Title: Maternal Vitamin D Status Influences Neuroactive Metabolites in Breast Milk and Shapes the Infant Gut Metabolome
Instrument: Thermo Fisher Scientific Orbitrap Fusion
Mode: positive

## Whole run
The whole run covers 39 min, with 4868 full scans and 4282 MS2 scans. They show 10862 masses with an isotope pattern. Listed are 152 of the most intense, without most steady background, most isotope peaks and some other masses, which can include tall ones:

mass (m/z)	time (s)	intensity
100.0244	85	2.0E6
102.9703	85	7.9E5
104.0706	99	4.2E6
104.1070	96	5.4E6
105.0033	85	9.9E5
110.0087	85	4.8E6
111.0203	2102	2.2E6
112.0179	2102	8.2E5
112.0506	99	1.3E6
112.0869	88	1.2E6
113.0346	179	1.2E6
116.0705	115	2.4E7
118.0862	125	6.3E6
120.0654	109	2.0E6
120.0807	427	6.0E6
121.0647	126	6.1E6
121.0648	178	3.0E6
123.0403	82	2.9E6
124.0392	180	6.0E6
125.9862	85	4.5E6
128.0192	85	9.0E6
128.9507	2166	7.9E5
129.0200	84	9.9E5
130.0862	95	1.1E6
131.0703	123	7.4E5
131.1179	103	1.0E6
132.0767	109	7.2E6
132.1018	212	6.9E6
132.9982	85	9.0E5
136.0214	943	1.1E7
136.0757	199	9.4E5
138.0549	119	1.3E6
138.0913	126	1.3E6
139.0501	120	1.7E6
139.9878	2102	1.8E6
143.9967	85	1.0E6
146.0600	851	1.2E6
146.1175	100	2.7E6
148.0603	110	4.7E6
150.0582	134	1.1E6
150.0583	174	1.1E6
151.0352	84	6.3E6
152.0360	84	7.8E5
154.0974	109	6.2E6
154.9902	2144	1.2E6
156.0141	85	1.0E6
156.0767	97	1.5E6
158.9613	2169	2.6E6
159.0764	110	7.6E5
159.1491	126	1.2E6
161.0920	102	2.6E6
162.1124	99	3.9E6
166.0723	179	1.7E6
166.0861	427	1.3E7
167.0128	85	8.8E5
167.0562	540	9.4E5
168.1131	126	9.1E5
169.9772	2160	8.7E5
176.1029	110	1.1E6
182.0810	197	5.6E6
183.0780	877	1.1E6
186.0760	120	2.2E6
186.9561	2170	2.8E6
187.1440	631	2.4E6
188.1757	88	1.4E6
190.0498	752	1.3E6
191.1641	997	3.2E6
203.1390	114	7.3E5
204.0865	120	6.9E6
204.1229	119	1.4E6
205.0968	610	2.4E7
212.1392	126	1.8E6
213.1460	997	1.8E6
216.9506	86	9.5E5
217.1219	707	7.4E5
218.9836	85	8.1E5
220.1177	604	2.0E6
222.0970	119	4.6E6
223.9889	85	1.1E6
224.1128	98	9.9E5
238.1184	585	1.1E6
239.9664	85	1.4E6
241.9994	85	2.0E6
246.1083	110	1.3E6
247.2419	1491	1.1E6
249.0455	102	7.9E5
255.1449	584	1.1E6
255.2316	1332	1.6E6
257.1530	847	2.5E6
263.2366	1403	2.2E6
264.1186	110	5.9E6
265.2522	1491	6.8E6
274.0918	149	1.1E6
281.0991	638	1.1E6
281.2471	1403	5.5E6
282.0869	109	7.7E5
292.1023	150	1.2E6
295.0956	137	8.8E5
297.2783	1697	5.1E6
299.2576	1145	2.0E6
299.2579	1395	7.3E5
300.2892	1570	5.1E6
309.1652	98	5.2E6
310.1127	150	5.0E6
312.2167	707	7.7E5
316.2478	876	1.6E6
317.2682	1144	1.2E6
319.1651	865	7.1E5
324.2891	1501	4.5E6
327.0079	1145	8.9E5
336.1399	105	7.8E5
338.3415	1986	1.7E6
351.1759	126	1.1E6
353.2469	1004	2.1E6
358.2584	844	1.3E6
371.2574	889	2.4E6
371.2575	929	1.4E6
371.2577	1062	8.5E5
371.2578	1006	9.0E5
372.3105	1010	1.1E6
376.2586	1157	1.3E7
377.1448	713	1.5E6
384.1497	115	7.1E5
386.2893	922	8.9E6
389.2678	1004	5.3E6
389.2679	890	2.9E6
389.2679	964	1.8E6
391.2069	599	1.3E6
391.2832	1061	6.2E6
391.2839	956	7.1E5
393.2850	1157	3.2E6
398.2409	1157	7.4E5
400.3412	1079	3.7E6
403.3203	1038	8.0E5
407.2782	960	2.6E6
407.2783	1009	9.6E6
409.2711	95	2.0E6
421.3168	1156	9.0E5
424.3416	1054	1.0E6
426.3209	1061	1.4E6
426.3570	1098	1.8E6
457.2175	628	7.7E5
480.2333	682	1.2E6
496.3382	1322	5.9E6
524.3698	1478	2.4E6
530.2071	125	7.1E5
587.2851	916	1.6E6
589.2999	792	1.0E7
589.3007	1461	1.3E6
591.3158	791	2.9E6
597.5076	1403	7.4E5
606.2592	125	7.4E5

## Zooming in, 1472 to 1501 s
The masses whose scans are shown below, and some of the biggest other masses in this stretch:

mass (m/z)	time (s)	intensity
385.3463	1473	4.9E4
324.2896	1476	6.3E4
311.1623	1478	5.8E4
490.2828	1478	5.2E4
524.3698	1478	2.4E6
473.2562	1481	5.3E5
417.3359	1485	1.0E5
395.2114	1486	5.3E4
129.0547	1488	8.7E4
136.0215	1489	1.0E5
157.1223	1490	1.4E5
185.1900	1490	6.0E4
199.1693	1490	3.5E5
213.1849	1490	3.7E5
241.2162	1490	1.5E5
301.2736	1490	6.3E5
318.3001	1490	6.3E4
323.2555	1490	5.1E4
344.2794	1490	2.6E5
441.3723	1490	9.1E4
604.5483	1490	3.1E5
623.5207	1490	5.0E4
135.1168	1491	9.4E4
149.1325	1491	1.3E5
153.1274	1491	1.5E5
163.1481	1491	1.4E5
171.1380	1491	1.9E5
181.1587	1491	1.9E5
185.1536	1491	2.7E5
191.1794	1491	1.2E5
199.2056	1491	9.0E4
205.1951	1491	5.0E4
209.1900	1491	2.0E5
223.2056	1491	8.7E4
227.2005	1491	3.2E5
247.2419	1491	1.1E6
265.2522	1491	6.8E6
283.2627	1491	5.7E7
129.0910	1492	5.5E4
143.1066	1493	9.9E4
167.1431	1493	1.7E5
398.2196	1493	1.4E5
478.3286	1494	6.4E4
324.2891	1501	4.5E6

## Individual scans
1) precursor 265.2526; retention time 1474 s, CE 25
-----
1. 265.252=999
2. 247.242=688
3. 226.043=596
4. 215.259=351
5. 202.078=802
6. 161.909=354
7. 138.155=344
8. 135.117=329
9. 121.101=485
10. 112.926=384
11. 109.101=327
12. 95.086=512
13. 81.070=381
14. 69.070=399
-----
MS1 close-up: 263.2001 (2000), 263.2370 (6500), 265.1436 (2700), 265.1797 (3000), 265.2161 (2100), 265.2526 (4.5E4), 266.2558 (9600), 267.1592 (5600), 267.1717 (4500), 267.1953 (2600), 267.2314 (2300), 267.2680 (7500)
Tentative composition C18H33O+.
Peak formulas, by exact mass:
69.070 C5H9+ (C13H24O lost)
81.070 C6H9+ (C12H24O lost)
95.086 C7H11+ (C11H22O lost)
109.101 C8H13+ (C10H20O lost)
121.101 C9H13+ (C9H20O lost)
135.117 C10H15+ (C8H18O lost)
247.242 C18H31+ (H2O lost)
265.252 C18H33O+ (precursor)

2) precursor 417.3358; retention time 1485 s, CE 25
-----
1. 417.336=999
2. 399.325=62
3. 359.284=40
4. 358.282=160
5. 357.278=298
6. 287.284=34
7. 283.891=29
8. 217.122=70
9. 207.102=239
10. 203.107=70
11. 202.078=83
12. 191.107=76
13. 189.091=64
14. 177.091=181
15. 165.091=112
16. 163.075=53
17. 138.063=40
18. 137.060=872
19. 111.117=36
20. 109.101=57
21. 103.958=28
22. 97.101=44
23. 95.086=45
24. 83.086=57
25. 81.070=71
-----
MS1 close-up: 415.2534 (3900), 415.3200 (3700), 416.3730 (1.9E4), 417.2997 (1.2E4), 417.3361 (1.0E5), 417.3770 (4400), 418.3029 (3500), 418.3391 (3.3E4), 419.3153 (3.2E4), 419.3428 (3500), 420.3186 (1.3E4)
Ion formula C27H45O3+; adduct and structure open.
Peak formulas, by exact mass:
81.070 C6H9+
83.086 C6H11+
95.086 C7H11+
97.101 C7H13+
109.101 C8H13+
111.117 C8H15+
137.060 C8H9O2+
163.075 C10H11O2+
165.091 C10H13O2+
177.091 C11H13O2+
189.091 C12H13O2+
191.107 C12H15O2+
203.107 C13H15O2+
207.102 C12H15O3+
217.122 C14H17O2+
357.278 C24H37O2+ (C3H8O lost)
399.325 C27H43O2+ (H2O lost)
417.336 C27H45O3+ (precursor)

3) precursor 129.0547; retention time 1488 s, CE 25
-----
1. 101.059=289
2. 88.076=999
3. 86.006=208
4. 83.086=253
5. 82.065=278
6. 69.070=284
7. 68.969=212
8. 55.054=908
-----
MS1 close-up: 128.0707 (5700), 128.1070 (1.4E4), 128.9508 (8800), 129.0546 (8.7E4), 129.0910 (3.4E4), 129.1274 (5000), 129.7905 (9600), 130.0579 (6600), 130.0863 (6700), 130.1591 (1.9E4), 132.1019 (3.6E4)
Ion formula C6H9O3+; adduct and structure open. Much of the strong signal is not assigned to this ion.

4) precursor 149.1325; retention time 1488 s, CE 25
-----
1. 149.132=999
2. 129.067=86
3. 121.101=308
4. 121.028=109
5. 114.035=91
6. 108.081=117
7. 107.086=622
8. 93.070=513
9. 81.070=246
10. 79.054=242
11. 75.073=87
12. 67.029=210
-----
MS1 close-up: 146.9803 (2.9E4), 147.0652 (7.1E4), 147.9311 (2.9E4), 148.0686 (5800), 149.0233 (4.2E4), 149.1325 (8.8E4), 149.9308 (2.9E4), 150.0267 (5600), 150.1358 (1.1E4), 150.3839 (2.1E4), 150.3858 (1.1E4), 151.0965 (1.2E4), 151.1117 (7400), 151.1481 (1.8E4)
Ion formula C11H17+; adduct and structure open.
Peak formulas, by exact mass:
79.054 C6H7+ (C5H10 lost)
81.070 C6H9+ (C5H8 lost)
93.070 C7H9+ (C4H8 lost)
107.086 C8H11+ (C3H6 lost)
121.101 C9H13+ (C2H4 lost)
149.132 C11H17+ (precursor)
Chance of each structure for C11H18O [M+H-H2O]+:
2-(4-methylcyclohex-3-en-1-yl)but-3-en-2-ol, C=CC(C)(O)C1CC=C(C)CC1 (12%)
Nopol, CC1(C)C2CC=C(CCO)C1C2 (12%)
2,5,5-trimethyl-6-methylidenebicyclo[2.2.1]heptan-2-ol, C=C1C2CC(CC2(C)O)C1(C)C (12%)
not listed (64%)

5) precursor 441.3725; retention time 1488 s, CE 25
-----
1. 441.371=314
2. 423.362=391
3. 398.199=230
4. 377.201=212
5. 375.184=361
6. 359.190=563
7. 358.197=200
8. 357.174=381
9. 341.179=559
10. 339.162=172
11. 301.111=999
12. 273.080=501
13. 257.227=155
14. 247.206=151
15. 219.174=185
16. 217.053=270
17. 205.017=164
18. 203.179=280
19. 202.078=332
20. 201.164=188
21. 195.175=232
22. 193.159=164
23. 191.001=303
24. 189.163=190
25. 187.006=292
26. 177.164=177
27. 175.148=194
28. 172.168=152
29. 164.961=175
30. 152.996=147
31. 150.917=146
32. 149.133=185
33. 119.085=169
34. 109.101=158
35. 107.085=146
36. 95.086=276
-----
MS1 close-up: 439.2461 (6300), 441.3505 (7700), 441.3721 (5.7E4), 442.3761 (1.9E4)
Tentative composition C30H49O2+. Much of the strong signal is not assigned to this ion.

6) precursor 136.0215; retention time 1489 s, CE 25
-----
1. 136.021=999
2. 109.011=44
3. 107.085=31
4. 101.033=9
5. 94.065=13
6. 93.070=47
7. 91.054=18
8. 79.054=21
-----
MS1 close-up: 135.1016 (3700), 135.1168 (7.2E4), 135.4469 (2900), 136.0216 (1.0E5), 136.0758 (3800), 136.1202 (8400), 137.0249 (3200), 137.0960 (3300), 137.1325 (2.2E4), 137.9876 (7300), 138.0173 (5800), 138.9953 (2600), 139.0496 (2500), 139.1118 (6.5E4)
Ion formula C7H6NS+; adduct and structure open. This scan alone may not settle the call.

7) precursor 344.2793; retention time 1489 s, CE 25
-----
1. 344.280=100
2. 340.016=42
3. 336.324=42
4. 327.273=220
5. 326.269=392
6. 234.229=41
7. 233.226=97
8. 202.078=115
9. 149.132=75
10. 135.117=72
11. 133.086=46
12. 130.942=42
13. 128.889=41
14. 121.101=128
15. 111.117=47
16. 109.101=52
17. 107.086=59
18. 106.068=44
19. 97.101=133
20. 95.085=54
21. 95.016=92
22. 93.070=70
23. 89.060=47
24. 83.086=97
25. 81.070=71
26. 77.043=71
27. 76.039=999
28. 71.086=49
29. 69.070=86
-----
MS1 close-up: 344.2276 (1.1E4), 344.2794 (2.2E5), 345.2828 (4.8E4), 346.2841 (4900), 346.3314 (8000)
Ion formula C19H38NO4+; adduct and structure open.
Peak formulas, by exact mass:
69.070 C5H9+
71.086 C5H11+
76.039 C2H6NO2+
81.070 C6H9+
83.086 C6H11+
93.070 C7H9+
95.085 C7H11+
97.101 C7H13+
107.086 C8H11+
109.101 C8H13+
111.117 C8H15+
121.101 C9H13+
135.117 C10H15+
149.132 C11H17+
233.226 C17H29+
326.269 C19H36NO3+ (H2O lost)
344.280 C19H38NO4+ (precursor)

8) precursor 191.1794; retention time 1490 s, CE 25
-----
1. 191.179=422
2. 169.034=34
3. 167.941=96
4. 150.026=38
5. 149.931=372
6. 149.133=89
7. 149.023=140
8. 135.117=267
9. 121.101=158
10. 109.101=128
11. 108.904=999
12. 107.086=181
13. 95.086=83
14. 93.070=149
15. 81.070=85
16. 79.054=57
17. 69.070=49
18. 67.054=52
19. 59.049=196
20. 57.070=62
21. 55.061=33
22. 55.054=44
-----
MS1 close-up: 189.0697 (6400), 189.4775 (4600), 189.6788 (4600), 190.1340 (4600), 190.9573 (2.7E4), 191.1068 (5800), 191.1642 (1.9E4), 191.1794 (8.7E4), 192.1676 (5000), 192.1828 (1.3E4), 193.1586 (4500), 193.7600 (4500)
Ion formula C14H23+; adduct and structure open. Much of the strong signal is not assigned to this ion.

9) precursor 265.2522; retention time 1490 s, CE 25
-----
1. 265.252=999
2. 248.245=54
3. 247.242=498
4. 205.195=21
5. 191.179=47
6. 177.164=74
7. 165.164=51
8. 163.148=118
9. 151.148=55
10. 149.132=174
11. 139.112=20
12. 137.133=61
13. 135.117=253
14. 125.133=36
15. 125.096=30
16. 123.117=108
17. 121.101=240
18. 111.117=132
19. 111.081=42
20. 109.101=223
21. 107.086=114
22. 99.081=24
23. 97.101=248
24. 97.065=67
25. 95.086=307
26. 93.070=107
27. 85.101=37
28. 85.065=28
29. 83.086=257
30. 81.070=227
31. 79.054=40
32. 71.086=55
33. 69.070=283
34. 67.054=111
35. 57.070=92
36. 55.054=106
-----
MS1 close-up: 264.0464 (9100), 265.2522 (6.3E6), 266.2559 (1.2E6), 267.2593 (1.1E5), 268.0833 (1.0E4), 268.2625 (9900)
Ion formula C18H33O+; adduct and structure open.
Peak formulas, by exact mass:
55.054 C4H7+
57.070 C4H9+
67.054 C5H7+ (C13H26O lost)
69.070 C5H9+ (C13H24O lost)
71.086 C5H11+ (C13H22O lost)
79.054 C6H7+ (C12H26O lost)
81.070 C6H9+ (C12H24O lost)
83.086 C6H11+ (C12H22O lost)
85.065 C5H9O+ (C13H24 lost)
85.101 C6H13+ (C12H20O lost)
93.070 C7H9+ (C11H24O lost)
95.086 C7H11+ (C11H22O lost)
97.065 C6H9O+ (C12H24 lost)
97.101 C7H13+ (C11H20O lost)
99.081 C6H11O+ (C12H22 lost)
107.086 C8H11+ (C10H22O lost)
109.101 C8H13+ (C10H20O lost)
111.081 C7H11O+ (C11H22 lost)
111.117 C8H15+ (C10H18O lost)
121.101 C9H13+ (C9H20O lost)
123.117 C9H15+ (C9H18O lost)
125.096 C8H13O+ (C10H20 lost)
125.133 C9H17+ (C9H16O lost)
135.117 C10H15+ (C8H18O lost)
137.133 C10H17+ (C8H16O lost)
149.132 C11H17+ (C7H16O lost)
151.148 C11H19+ (C7H14O lost)
163.148 C12H19+ (C6H14O lost)
165.164 C12H21+ (C6H12O lost)
177.164 C13H21+ (C5H12O lost)
191.179 C14H23+ (C4H10O lost)
205.195 C15H25+ (C3H8O lost)
247.242 C18H31+ (H2O lost)
265.252 C18H33O+ (precursor)

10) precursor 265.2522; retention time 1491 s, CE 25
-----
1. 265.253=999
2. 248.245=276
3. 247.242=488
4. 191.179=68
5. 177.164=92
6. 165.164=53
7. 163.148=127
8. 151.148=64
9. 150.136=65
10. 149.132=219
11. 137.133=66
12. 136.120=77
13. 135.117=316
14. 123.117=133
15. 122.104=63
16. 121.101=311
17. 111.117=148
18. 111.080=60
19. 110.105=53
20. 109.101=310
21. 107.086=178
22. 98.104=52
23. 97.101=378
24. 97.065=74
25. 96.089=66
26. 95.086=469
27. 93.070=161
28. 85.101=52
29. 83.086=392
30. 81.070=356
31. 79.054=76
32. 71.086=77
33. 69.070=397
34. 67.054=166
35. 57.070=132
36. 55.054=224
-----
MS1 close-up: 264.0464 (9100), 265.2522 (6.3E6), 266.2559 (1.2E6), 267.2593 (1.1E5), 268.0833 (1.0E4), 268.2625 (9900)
Ion formula C18H33O+; adduct and structure open.
Peak formulas, by exact mass:
55.054 C4H7+
57.070 C4H9+
67.054 C5H7+ (C13H26O lost)
69.070 C5H9+ (C13H24O lost)
71.086 C5H11+ (C13H22O lost)
79.054 C6H7+ (C12H26O lost)
81.070 C6H9+ (C12H24O lost)
83.086 C6H11+ (C12H22O lost)
85.101 C6H13+ (C12H20O lost)
93.070 C7H9+ (C11H24O lost)
95.086 C7H11+ (C11H22O lost)
97.065 C6H9O+ (C12H24 lost)
97.101 C7H13+ (C11H20O lost)
107.086 C8H11+ (C10H22O lost)
109.101 C8H13+ (C10H20O lost)
111.080 C7H11O+ (C11H22 lost)
111.117 C8H15+ (C10H18O lost)
121.101 C9H13+ (C9H20O lost)
123.117 C9H15+ (C9H18O lost)
135.117 C10H15+ (C8H18O lost)
137.133 C10H17+ (C8H16O lost)
149.132 C11H17+ (C7H16O lost)
151.148 C11H19+ (C7H14O lost)
163.148 C12H19+ (C6H14O lost)
165.164 C12H21+ (C6H12O lost)
177.164 C13H21+ (C5H12O lost)
191.179 C14H23+ (C4H10O lost)
247.242 C18H31+ (H2O lost)
265.253 C18H33O+ (precursor)

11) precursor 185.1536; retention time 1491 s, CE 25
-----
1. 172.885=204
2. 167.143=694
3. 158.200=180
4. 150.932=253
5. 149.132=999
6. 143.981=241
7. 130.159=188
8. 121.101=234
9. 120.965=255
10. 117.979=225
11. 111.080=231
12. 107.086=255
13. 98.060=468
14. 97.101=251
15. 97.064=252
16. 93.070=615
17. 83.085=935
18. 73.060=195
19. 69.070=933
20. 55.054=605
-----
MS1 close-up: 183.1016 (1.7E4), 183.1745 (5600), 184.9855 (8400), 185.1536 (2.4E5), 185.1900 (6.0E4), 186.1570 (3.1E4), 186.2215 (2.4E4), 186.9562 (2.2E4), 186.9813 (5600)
Ion formula C11H21O2+; adduct and structure open. This scan alone may not settle the call.
Peak formulas, by exact mass:
55.054 C4H7+ (C7H14O2 lost)
69.070 C5H9+ (C6H12O2 lost)
83.085 C6H11+ (C5H10O2 lost)
93.070 C7H9+
97.064 C6H9O+ (C5H12O lost)
97.101 C7H13+ (C4H8O2 lost)
107.086 C8H11+
111.080 C7H11O+ (C4H10O lost)
121.101 C9H13+
149.132 C11H17+ (2 H2O lost)
167.143 C11H19O+ (H2O lost)
Chance of each structure for C11H20O2 [M+H]+:
CCCCCCC1(C)CCC(=O)O1 (26%)
delta-Undecalactone, CCCCCCC1CCCC(=O)O1 (5%)
not listed (69%)

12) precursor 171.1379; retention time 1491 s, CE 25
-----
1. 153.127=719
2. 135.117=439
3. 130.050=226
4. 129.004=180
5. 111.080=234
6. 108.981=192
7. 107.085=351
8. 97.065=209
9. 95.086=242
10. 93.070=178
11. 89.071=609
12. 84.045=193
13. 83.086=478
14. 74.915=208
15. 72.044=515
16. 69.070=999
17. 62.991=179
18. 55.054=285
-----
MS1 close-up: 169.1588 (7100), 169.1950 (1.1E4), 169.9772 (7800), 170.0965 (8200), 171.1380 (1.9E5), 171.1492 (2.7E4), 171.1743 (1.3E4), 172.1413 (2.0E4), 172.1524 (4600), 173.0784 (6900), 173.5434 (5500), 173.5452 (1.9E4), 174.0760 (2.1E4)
Ion C10H19O2+, likely [M+H]+ of C10H18O2; structure open.
Peak formulas, by exact mass:
55.054 C4H7+ (C6H12O2 lost)
69.070 C5H9+ (C5H10O2 lost)
83.086 C6H11+ (C4H8O2 lost)
93.070 C7H9+
95.086 C7H11+ (C3H8O2 lost)
97.065 C6H9O+ (C4H10O lost)
107.085 C8H11+
111.080 C7H11O+ (C3H8O lost)
135.117 C10H15+ (2 H2O lost)
153.127 C10H17O+ (H2O lost)
Chance of each structure for C10H18O2 [M+H]+:
3-hexenyl butyrate, CCC=CCCOC(=O)CCC (23%)
delta-Decalactone, CCCCCC1CCCC(=O)O1 (10%)
Citronellic acid, CC(C)=CCCC(C)CC(=O)O (6%)
3Z-Hexenyl isobutyrate, CCC=CCCOC(=O)C(C)C (4%)
not listed (57%)

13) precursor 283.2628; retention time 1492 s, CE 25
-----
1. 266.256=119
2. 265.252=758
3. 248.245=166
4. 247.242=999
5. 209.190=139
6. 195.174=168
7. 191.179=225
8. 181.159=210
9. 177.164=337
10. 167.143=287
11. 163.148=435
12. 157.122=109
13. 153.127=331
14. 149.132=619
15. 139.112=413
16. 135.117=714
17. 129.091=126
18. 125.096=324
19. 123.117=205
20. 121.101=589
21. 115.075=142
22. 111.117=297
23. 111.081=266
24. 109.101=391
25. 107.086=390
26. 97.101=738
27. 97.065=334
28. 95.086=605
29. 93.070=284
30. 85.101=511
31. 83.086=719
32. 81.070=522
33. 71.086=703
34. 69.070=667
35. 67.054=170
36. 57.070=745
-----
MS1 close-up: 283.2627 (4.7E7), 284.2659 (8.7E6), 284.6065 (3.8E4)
Ion formula C18H35O2+; adduct and structure open.
Peak formulas, by exact mass:
57.070 C4H9+
67.054 C5H7+
69.070 C5H9+
71.086 C5H11+
81.070 C6H9+
83.086 C6H11+
85.101 C6H13+ (C12H22O2 lost)
93.070 C7H9+
95.086 C7H11+ (C11H24O2 lost)
97.065 C6H9O+ (C12H26O lost)
97.101 C7H13+ (C11H22O2 lost)
107.086 C8H11+
109.101 C8H13+ (C10H22O2 lost)
111.081 C7H11O+ (C11H24O lost)
111.117 C8H15+ (C10H20O2 lost)
115.075 C6H11O2+ (C12H24 lost)
121.101 C9H13+
123.117 C9H15+ (C9H20O2 lost)
125.096 C8H13O+ (C10H22O lost)
129.091 C7H13O2+ (C11H22 lost)
135.117 C10H15+
139.112 C9H15O+ (C9H20O lost)
149.132 C11H17+
153.127 C10H17O+ (C8H18O lost)
157.122 C9H17O2+ (C9H18 lost)
167.143 C11H19O+ (C7H16O lost)
181.159 C12H21O+ (C6H14O lost)
195.174 C13H23O+ (C5H12O lost)
209.190 C14H25O+ (C4H10O lost)
247.242 C18H31+ (2 H2O lost)
265.252 C18H33O+ (H2O lost)

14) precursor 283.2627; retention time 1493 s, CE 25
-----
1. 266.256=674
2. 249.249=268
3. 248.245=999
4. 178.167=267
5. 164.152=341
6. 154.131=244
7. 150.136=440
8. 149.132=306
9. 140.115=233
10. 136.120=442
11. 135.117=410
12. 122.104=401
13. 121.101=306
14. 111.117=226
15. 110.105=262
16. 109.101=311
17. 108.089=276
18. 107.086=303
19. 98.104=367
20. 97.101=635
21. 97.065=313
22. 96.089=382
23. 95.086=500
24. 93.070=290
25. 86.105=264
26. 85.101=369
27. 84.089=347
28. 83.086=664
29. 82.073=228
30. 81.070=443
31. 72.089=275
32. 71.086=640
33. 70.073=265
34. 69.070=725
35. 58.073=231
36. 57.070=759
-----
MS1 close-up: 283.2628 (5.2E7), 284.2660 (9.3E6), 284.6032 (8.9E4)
Ion formula C18H35O2+; adduct and structure open. Much of the strong signal is not assigned to this ion.

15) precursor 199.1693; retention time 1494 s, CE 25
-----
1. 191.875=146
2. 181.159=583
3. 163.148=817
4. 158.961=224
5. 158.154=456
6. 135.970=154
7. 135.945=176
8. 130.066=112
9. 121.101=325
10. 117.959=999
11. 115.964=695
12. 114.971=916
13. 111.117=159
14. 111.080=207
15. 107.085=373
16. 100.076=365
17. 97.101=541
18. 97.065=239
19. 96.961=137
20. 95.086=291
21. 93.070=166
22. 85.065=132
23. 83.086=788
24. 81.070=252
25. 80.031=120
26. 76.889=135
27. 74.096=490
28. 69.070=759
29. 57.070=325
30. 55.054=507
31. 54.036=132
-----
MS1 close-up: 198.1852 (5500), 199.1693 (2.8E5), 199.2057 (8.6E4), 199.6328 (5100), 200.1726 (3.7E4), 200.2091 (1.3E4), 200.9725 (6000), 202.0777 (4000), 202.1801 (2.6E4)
Ion formula C12H23O2+; adduct and structure open.
Peak formulas, by exact mass:
55.054 C4H7+ (C8H16O2 lost)
57.070 C4H9+ (C8H14O2 lost)
69.070 C5H9+ (C7H14O2 lost)
81.070 C6H9+ (C6H14O2 lost)
83.086 C6H11+ (C6H12O2 lost)
85.065 C5H9O+ (C7H14O lost)
93.070 C7H9+
95.086 C7H11+ (C5H12O2 lost)
97.065 C6H9O+ (C6H14O lost)
97.101 C7H13+ (C5H10O2 lost)
107.085 C8H11+
111.080 C7H11O+ (C5H12O lost)
111.117 C8H15+ (C4H8O2 lost)
121.101 C9H13+
163.148 C12H19+ (2 H2O lost)
181.159 C12H21O+ (H2O lost)

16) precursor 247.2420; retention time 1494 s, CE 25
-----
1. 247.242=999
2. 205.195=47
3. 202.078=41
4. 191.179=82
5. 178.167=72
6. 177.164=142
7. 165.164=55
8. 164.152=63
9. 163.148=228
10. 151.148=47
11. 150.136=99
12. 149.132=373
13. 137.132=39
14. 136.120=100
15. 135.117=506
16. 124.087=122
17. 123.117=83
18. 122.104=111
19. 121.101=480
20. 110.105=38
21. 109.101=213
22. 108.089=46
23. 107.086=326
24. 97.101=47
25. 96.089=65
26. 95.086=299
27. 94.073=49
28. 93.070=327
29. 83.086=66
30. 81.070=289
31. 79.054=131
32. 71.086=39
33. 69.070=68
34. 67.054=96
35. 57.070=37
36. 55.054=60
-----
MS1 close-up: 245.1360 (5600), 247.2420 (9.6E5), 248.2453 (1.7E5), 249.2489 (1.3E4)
This mass peaks at the same time as that of scan 1, which has this ion among its fragments, so it may be a piece formed before the scan. From this scan alone: Ion formula C18H31+; adduct and structure open.
Peak formulas, by exact mass:
55.054 C4H7+ (C14H24 lost)
57.070 C4H9+ (C14H22 lost)
67.054 C5H7+ (C13H24 lost)
69.070 C5H9+ (C13H22 lost)
71.086 C5H11+ (C13H20 lost)
79.054 C6H7+ (C12H24 lost)
81.070 C6H9+ (C12H22 lost)
83.086 C6H11+ (C12H20 lost)
93.070 C7H9+ (C11H22 lost)
95.086 C7H11+ (C11H20 lost)
97.101 C7H13+ (C11H18 lost)
107.086 C8H11+ (C10H20 lost)
109.101 C8H13+ (C10H18 lost)
121.101 C9H13+ (C9H18 lost)
123.117 C9H15+ (C9H16 lost)
135.117 C10H15+ (C8H16 lost)
137.132 C10H17+ (C8H14 lost)
149.132 C11H17+ (C7H14 lost)
151.148 C11H19+ (C7H12 lost)
163.148 C12H19+ (C6H12 lost)
165.164 C12H21+ (C6H10 lost)
177.164 C13H21+ (C5H10 lost)
191.179 C14H23+ (C4H8 lost)
205.195 C15H25+ (C3H6 lost)
247.242 C18H31+ (precursor)

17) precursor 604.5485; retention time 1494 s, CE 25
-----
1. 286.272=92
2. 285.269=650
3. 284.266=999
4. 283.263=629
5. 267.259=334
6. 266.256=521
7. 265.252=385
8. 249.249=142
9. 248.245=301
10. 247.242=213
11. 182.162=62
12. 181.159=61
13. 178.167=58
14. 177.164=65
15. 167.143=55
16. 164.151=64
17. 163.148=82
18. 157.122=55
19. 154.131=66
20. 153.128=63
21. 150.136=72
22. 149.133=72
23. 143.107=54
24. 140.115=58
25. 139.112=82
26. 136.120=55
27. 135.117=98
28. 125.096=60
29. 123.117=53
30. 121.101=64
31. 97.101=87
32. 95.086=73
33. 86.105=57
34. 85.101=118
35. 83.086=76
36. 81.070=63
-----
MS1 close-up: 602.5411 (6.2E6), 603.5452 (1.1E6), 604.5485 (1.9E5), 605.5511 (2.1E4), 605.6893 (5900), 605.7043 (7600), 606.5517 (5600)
By mass alone: 167.143 C11H19O+, 163.148 C12H19+, 157.122 C9H17O2+, 153.128 C10H17O+, 149.133 C11H17+, 143.107 C8H15O2+, 139.112 C9H15O+, 135.117 C10H15+, 125.096 C8H13O+, 123.117 C9H15+, 121.101 C9H13+, 97.101 C7H13+, 95.086 C7H11+, 85.101 C6H13+, 83.086 C6H11+, 81.070 C6H9+.

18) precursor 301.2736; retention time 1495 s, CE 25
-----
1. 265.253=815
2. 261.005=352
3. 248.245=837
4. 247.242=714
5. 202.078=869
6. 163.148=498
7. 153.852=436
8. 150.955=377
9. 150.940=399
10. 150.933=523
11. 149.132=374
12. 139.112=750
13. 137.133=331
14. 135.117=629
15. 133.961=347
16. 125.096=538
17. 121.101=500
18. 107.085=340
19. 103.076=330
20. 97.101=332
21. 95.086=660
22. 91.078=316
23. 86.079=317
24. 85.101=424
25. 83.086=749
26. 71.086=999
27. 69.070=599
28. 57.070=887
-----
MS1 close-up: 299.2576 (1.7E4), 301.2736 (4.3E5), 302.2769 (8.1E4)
Ion C18H37O3+, likely [M+H]+ of C18H36O3; structure open. Likely class: Fatty Acyls.
Peak formulas, by exact mass:
57.070 C4H9+
69.070 C5H9+
71.086 C5H11+
83.086 C6H11+
85.101 C6H13+
95.086 C7H11+
97.101 C7H13+
103.076 C5H11O2+ (C13H26O lost)
107.085 C8H11+
121.101 C9H13+
125.096 C8H13O+
135.117 C10H15+
137.133 C10H17+
139.112 C9H15O+
149.132 C11H17+
163.148 C12H19+
247.242 C18H31+ (3 H2O lost)
265.253 C18H33O+ (2 H2O lost)
Chance of each structure for C18H36O3 [M+H]+:
18-hydroxyoctadecanoic acid, O=C(O)CCCCCCCCCCCCCCCCCO (25%)
9-hydroxy-octadecanoate, CCCCCCCCCC(O)CCCCCCCC(=O)O (9%)
8-hydroxyoctadecanoic acid, CCCCCCCCCCC(O)CCCCCCC(=O)O (5%)
10(S)-Hydroxyoctadecanoic acid, CCCCCCCCC(O)CCCCCCCCC(=O)O (4%)
not listed (57%)

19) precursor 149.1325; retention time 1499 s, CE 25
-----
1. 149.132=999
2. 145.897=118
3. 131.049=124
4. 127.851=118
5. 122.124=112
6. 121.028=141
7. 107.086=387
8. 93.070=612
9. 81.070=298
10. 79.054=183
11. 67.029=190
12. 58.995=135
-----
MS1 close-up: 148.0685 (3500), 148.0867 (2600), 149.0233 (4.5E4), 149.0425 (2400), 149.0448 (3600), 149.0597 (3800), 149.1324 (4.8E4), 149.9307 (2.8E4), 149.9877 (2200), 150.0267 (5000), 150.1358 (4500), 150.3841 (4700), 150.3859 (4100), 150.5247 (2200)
Elutes with scan 18, whose fragments include this mass, so it may be a piece formed before the scan. Going by this scan only: Ion formula C11H17+; adduct and structure open. May be an in-source fragment.
Peak formulas, by exact mass:
79.054 C6H7+ (C5H10 lost)
81.070 C6H9+ (C5H8 lost)
93.070 C7H9+ (C4H8 lost)
107.086 C8H11+ (C3H6 lost)
149.132 C11H17+ (precursor)

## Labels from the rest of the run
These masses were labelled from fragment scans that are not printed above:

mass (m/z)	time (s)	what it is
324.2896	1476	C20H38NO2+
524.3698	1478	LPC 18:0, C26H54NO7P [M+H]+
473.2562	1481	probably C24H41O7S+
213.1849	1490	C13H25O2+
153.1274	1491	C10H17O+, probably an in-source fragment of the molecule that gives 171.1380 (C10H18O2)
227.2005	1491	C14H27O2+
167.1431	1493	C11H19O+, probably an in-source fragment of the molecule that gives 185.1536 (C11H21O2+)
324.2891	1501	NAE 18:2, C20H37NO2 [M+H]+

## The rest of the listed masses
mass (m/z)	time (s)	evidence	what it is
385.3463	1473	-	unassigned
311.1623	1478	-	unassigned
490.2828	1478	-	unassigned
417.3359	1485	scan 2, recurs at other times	C27H45O3+ (perhaps background, or a peak's tail)
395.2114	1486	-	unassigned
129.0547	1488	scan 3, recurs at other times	probably C6H9O3+ (the spectrum may be mixed) (perhaps background, or a peak's tail)
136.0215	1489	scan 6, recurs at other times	probably C7H6NS+ (perhaps background, or a peak's tail)
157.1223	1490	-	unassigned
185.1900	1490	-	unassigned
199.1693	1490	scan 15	C12H23O2+, which with 181.1587 fits [M+H]+ of C12H22O2
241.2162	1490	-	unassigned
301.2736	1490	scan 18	probably C18H36O3 [M+H]+
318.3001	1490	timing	probably [M+NH4]+ of the molecule that gives 301.2736 (C18H36O3)
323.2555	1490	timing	probably [M+Na]+ of the molecule that gives 301.2736 (C18H36O3)
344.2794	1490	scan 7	C19H38NO4+
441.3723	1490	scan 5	tentatively C30H49O2+ (the spectrum may be mixed)
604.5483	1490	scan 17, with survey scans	probably an isotope peak of 601.5375
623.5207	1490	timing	probably [2M+Na]+ of the molecule that gives 301.2736 (C18H36O3)
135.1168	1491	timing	probably an in-source fragment of the molecule that gives 301.2736 (C18H36O3)
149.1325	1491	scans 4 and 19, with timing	C11H17+, probably an in-source fragment of the molecule that gives 301.2736 (C18H36O3)
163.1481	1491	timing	probably an in-source fragment of the molecule that gives 301.2736 (C18H36O3)
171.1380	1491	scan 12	probably C10H18O2 [M+H]+
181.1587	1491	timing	probably [M+H-H2O]+ of the molecule that gives 199.1693 (C12H22O2)
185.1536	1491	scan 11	probably C11H21O2+
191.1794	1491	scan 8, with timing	probably [M+H-2H2O]+ of the molecule that gives 227.2005 (C14H26O2)
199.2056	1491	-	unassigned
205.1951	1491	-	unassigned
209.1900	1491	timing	probably [M+H-H2O]+ of the molecule that gives 227.2005 (C14H26O2)
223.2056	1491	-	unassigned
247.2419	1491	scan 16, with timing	C18H31+, probably an in-source fragment of the molecule that gives 301.2736 (C18H36O3)
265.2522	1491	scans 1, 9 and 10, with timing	probably [M+H-2H2O]+ of the molecule that gives 301.2736 (C18H36O3)
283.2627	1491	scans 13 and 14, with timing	probably [M+H-H2O]+ of the molecule that gives 301.2736 (C18H36O3)
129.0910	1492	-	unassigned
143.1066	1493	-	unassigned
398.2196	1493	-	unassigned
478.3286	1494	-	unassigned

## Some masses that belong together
- At 1490 s, 10 masses probably come from one molecule, C18H36O3: 301.2736 [M+H]+, 323.2555 [M+Na]+, 318.3001 [M+NH4]+, 283.2627 [M+H-H2O]+, 265.2522 [M+H-2H2O]+, 623.5207 [2M+Na]+, 135.1168 fragment, 149.1325 fragment, 163.1481 fragment and 247.2419 fragment.
- At 1490 s, 2 masses probably come from one molecule, C12H22O2: 199.1693 [M+H]+ and 181.1587 [M+H-H2O]+.
- At 1491 s, 2 masses probably come from one molecule, C10H18O2: 171.1380 [M+H]+ and 153.1274 fragment.
- At 1491 s, 3 masses probably come from one molecule, C14H26O2: 227.2005 [M+H]+, 209.1900 [M+H-H2O]+ and 191.1794 [M+H-2H2O]+.